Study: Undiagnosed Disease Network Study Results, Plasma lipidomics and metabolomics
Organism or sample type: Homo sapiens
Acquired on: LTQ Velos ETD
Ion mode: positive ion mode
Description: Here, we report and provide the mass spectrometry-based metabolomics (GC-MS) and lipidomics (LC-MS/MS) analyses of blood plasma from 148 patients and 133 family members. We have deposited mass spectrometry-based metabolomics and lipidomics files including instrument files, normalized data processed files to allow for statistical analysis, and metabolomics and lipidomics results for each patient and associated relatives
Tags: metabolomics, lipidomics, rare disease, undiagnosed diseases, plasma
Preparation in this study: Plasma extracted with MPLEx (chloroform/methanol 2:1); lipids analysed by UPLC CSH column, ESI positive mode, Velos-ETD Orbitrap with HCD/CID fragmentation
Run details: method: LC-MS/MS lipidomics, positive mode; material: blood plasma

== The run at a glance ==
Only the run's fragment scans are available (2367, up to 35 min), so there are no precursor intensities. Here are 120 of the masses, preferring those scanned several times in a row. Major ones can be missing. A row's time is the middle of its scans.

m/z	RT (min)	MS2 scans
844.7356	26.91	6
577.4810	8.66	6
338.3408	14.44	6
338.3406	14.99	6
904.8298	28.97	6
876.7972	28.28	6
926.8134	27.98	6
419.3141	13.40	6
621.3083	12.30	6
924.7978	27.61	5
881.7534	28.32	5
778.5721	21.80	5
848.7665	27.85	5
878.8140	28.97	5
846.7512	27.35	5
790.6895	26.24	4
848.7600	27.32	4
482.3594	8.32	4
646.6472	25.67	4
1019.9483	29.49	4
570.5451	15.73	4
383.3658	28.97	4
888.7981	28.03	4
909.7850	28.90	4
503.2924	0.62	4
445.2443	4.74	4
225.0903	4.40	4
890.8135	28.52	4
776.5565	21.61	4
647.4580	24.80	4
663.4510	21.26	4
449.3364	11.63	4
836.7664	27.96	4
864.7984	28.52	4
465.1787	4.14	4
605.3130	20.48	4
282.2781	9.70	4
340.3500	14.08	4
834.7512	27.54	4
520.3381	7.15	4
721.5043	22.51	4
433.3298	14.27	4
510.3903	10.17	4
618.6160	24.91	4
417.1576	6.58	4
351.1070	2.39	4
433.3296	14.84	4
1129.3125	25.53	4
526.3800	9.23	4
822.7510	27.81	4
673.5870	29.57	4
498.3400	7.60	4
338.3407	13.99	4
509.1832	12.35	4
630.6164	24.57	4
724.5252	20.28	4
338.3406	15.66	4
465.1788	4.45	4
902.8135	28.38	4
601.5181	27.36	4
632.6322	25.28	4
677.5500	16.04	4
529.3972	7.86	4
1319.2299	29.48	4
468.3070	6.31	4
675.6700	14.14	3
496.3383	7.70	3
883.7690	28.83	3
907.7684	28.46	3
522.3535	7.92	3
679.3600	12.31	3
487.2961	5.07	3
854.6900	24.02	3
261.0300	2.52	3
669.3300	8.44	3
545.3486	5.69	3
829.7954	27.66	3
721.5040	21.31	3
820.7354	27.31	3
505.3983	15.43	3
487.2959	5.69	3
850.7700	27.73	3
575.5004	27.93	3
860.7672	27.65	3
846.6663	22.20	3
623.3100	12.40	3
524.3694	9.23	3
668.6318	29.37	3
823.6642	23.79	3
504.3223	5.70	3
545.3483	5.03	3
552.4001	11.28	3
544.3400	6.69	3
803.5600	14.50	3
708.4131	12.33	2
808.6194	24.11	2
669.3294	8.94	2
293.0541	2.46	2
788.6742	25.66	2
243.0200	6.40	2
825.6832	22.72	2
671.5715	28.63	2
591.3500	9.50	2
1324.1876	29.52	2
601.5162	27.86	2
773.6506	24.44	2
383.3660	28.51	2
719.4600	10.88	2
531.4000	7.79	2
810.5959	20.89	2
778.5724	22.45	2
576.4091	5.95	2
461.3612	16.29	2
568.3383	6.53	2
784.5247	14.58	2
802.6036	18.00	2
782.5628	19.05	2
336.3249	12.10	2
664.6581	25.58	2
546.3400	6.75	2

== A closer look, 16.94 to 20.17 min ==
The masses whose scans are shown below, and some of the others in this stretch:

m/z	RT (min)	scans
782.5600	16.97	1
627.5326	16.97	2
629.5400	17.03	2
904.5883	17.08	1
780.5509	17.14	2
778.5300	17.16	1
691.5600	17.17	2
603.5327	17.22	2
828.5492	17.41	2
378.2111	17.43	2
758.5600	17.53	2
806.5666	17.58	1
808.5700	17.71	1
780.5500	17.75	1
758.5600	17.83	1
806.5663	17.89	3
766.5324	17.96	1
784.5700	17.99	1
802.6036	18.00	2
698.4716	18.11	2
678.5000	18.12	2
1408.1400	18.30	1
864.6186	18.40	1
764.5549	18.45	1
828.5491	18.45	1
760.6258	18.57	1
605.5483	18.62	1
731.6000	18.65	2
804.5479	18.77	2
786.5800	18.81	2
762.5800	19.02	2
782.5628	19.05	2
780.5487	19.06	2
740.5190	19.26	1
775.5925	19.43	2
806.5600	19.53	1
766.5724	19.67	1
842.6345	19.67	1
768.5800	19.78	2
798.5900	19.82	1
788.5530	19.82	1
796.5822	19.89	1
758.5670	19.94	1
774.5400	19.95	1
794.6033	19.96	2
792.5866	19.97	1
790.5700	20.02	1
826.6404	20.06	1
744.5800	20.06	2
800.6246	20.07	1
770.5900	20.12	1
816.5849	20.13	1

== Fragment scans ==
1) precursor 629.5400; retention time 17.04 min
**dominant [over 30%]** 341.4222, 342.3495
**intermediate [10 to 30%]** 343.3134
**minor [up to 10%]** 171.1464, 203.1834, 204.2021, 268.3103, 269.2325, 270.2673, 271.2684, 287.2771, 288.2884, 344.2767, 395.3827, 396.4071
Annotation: Ion formula probably C41H71O4+. What was isolated is the M+2 isotope of that ion.

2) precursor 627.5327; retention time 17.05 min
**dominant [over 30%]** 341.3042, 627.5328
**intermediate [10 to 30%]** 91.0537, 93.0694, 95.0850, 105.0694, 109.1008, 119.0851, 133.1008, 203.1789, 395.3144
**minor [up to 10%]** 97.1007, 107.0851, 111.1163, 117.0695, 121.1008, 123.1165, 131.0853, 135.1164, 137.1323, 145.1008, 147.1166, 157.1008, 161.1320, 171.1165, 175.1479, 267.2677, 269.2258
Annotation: Ion formula probably C41H71O4+.
Fragment ions:
- 91.0537 C7H7+
- 93.0694 C7H9+
- 95.0850 C7H11+
- 97.1007 C7H13+
- 105.0694 C8H9+
- 107.0851 C8H11+
- 109.1008 C8H13+
- 111.1163 C8H15+
- 117.0695 C9H9+
- 119.0851 C9H11+
- 121.1008 C9H13+
- 123.1165 C9H15+
- 131.0853 C10H11+
- 133.1008 C10H13+
- 137.1323 C10H17+
- 145.1008 C11H13+
- 147.1166 C11H15+
- 157.1008 C12H13+
- 161.1320 C12H17+
- 171.1165 C13H15+
- 203.1789 C15H23+
- 267.2677 C18H35O+
- 269.2258 C20H29+
- 341.3042 C21H41O3+
- 395.3144 C24H43O4+
- 627.5328 C41H71O4+ (precursor)

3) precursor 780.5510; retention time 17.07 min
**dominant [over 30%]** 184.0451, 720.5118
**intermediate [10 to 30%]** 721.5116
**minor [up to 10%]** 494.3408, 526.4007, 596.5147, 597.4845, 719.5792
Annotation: Ion formula probably C44H79NO8P+.

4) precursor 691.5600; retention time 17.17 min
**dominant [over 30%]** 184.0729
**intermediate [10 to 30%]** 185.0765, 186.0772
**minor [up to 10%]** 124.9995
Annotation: Likely inorganic or metal-containing ion. A better scan would help confirm this. (p = 0.66)

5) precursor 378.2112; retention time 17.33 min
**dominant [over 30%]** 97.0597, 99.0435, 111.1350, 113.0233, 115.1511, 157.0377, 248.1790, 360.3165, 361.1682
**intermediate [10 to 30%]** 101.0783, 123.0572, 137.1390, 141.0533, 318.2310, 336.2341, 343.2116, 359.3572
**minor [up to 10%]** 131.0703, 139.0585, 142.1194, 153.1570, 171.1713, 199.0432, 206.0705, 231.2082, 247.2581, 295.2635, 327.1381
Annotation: Small ions: 131.0703 C6H11O3+, 113.0233 C5H5O3+. Formula: undetermined. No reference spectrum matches.

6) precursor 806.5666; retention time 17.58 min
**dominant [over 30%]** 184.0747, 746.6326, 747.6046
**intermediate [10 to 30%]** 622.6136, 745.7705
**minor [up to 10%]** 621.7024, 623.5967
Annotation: Composition C46H81NO8P+; not identified further.

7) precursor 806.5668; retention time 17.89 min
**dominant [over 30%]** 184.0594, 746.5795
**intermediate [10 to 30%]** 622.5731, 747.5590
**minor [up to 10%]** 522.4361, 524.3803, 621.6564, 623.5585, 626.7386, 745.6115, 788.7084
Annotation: Ion C46H81NO8P+, likely [M+H]+ of C46H80NO8P; structure open. (p = 0.81).
Fragment ions:
- 184.0594 C8H10NO4+
- 622.5731 C39H76NO4+

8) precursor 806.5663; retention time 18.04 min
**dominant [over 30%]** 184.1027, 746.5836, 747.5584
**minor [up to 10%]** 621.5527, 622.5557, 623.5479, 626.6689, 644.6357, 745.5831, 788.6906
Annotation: Ion formula probably C46H81NO8P+. A better scan would help confirm this.

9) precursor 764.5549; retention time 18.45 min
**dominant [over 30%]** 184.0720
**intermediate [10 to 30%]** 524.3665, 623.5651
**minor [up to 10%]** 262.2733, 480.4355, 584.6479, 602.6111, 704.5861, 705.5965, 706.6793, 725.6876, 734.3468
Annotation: Lipid: PC O-36:6 (C44H78NO7P, [M+H]+). Only the total of carbons and double bonds is known.
Fragment ions:
- 184.0720 C5H15NO4P+

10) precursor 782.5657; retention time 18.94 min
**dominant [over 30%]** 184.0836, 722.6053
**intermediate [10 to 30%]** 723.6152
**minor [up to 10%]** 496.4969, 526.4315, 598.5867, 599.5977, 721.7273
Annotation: Ion formula probably C44H81NO8P+. A better scan would help confirm this. Some main peaks are unassigned, so the spectrum may be mixed.

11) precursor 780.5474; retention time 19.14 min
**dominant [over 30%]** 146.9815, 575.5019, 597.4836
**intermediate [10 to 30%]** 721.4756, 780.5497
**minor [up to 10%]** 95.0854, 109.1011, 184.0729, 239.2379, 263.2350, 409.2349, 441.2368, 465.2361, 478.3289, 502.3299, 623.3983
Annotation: Ion C42H80NNaO8P+, likely [M+Na]+ of C42H80NO8P; structure open. (p = 0.83). Likely class: Glycerophospholipids.
Fragment ions:
- 146.9815 C2H5NaO4P+
- 465.2361 C23H39NaO6P+
- 721.4756 C39H71NaO8P+ loss of C3H9N
- 780.5497 C42H80NNaO8P+ (precursor)

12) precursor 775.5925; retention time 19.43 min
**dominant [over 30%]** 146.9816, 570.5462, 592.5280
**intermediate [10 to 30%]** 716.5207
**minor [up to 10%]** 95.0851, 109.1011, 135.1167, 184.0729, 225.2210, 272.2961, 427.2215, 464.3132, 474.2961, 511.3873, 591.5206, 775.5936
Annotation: Ion formula probably C42H84N2O8P+. A better scan would help confirm this. (p = 0.74).
Fragment ions:
- 474.2961 C24H45NO6P+
- 570.5462 C35H72NO4+
- 592.5280 C37H70NO4+
- 716.5207 C39H75NO8P+ loss of C3H9N
- 775.5936 C42H84N2O8P+ (precursor)

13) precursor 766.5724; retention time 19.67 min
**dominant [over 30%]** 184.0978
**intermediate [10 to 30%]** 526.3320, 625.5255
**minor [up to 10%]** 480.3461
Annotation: Ion formula probably C44H81NO7P+.

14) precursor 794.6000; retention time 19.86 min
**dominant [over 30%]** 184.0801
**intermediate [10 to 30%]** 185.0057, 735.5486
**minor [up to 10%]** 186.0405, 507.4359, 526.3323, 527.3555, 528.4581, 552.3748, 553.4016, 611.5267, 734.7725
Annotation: Ion formula probably C46H85NO7P+. A better scan would help confirm this.

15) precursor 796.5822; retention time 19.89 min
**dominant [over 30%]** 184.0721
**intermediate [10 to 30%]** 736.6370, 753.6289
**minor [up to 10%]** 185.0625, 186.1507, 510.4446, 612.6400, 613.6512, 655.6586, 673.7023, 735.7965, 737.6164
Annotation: Composition C45H83NO8P+; not identified further. (p = 0.99). Likely class: Glycerophospholipids.
Fragment ions:
- 184.0721 C5H15NO4P+

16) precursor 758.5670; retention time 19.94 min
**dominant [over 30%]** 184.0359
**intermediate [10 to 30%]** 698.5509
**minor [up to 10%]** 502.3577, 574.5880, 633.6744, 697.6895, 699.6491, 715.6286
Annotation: Ion C42H81NO8P+, likely [M+H]+ of C42H80NO8P; structure open. (p = 0.70). Likely class: Glycerophospholipids.
Fragment ions:
- 184.0359 C4H11NO5P+

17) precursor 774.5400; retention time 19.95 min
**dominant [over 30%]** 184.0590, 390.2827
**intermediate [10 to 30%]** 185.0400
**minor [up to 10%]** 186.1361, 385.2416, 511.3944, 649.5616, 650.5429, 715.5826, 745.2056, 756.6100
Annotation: Ion formula probably C45H77NO7P+. A better scan would help confirm this.

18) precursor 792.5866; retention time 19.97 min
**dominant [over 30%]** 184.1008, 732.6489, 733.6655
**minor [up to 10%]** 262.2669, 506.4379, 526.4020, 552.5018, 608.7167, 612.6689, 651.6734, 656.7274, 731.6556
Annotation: Ion formula probably C46H83NO7P+. A better scan would help confirm this. Some main peaks are unassigned, so the spectrum may be mixed.

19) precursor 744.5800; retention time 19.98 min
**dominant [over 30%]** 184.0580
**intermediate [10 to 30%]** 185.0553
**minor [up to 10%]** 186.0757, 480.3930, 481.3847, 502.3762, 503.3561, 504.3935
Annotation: Ion formula probably C42H81NO7P+. What was isolated is the M+2 isotope of that ion.

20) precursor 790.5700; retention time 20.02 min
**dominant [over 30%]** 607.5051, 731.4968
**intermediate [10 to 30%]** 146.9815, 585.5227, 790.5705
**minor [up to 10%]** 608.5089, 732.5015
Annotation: Ion C44H82NNaO7P+, likely [M+Na]+ of C44H82NO7P; structure open. (p = 0.77).
Fragment ions:
- 146.9815 C2H5NaO4P+
- 731.4968 C41H73NaO7P+ loss of C3H9N
- 790.5705 C44H82NNaO7P+ (precursor)

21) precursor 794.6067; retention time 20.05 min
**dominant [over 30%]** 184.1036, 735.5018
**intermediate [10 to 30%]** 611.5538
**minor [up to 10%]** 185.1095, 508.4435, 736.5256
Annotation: Composition C46H85NO7P+; not identified further. A better scan would help confirm this. Some main peaks are unassigned, so the spectrum may be mixed.

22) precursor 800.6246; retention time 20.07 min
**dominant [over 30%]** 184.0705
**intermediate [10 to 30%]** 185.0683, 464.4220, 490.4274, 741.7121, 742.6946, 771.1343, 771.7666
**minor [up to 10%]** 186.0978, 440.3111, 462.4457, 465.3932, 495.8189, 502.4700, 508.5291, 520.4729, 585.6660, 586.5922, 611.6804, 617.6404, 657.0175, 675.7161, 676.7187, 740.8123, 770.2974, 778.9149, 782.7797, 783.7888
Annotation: A weak lead: SM 39:4;O3, C44H83N2O7P, [M+NH4]+. (p = 0.56).
Fragment ions:
- 184.0705 C7H10N3O3+
- 185.0683 C4H14N2O4P+

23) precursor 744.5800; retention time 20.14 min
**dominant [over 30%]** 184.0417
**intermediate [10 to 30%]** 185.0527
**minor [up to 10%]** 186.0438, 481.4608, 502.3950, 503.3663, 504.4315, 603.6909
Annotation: Ion formula probably C42H81NO7P+. What was isolated is the M+2 isotope of that ion.

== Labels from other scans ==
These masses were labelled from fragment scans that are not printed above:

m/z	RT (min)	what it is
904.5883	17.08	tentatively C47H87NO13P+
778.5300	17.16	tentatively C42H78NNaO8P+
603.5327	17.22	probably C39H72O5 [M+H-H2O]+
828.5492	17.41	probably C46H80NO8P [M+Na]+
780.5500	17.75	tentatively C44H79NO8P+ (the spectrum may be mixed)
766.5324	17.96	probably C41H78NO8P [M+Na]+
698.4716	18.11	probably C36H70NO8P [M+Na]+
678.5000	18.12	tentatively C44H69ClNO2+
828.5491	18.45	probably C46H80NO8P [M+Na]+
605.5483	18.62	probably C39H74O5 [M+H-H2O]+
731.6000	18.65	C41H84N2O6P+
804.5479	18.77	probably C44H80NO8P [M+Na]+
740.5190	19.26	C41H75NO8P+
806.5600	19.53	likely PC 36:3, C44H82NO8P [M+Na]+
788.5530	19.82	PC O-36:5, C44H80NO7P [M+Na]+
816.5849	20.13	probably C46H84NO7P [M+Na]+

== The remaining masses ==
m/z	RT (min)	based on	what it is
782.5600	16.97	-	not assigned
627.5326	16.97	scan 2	tentatively C41H71O4+
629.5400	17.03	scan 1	perhaps an isotope peak of C41H71O4+
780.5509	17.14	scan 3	tentatively C44H79NO8P+
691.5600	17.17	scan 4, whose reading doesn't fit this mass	not assigned
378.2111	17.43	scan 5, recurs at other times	not assigned (perhaps background, or a peak's tail)
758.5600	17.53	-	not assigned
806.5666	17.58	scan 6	probably C46H81NO8P+
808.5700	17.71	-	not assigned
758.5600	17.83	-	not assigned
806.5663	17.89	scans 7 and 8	probably C46H80NO8P [M+H]+
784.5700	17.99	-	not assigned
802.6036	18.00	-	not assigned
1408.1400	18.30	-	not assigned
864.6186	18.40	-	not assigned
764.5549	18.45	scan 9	PC O-36:6, C44H78NO7P [M+H]+
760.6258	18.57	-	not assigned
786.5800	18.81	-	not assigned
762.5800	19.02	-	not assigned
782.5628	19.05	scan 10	tentatively C44H81NO8P+ (the spectrum may be mixed)
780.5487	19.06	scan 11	probably C42H80NO8P [M+Na]+
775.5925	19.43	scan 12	tentatively C42H84N2O8P+
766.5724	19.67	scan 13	tentatively C44H81NO7P+
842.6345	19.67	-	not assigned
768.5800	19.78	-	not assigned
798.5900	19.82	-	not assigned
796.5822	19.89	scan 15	C45H83NO8P+
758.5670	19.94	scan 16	probably C42H80NO8P [M+H]+
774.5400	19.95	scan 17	tentatively C45H77NO7P+
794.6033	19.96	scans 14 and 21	tentatively C46H85NO7P+
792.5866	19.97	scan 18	tentatively C46H83NO7P+ (the spectrum may be mixed)
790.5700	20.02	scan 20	probably C44H82NO7P [M+Na]+
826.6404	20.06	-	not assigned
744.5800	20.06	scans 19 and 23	perhaps an isotope peak of C42H81NO7P+
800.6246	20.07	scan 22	tentatively SM 39:4;O3, C44H83N2O7P [M+NH4]+
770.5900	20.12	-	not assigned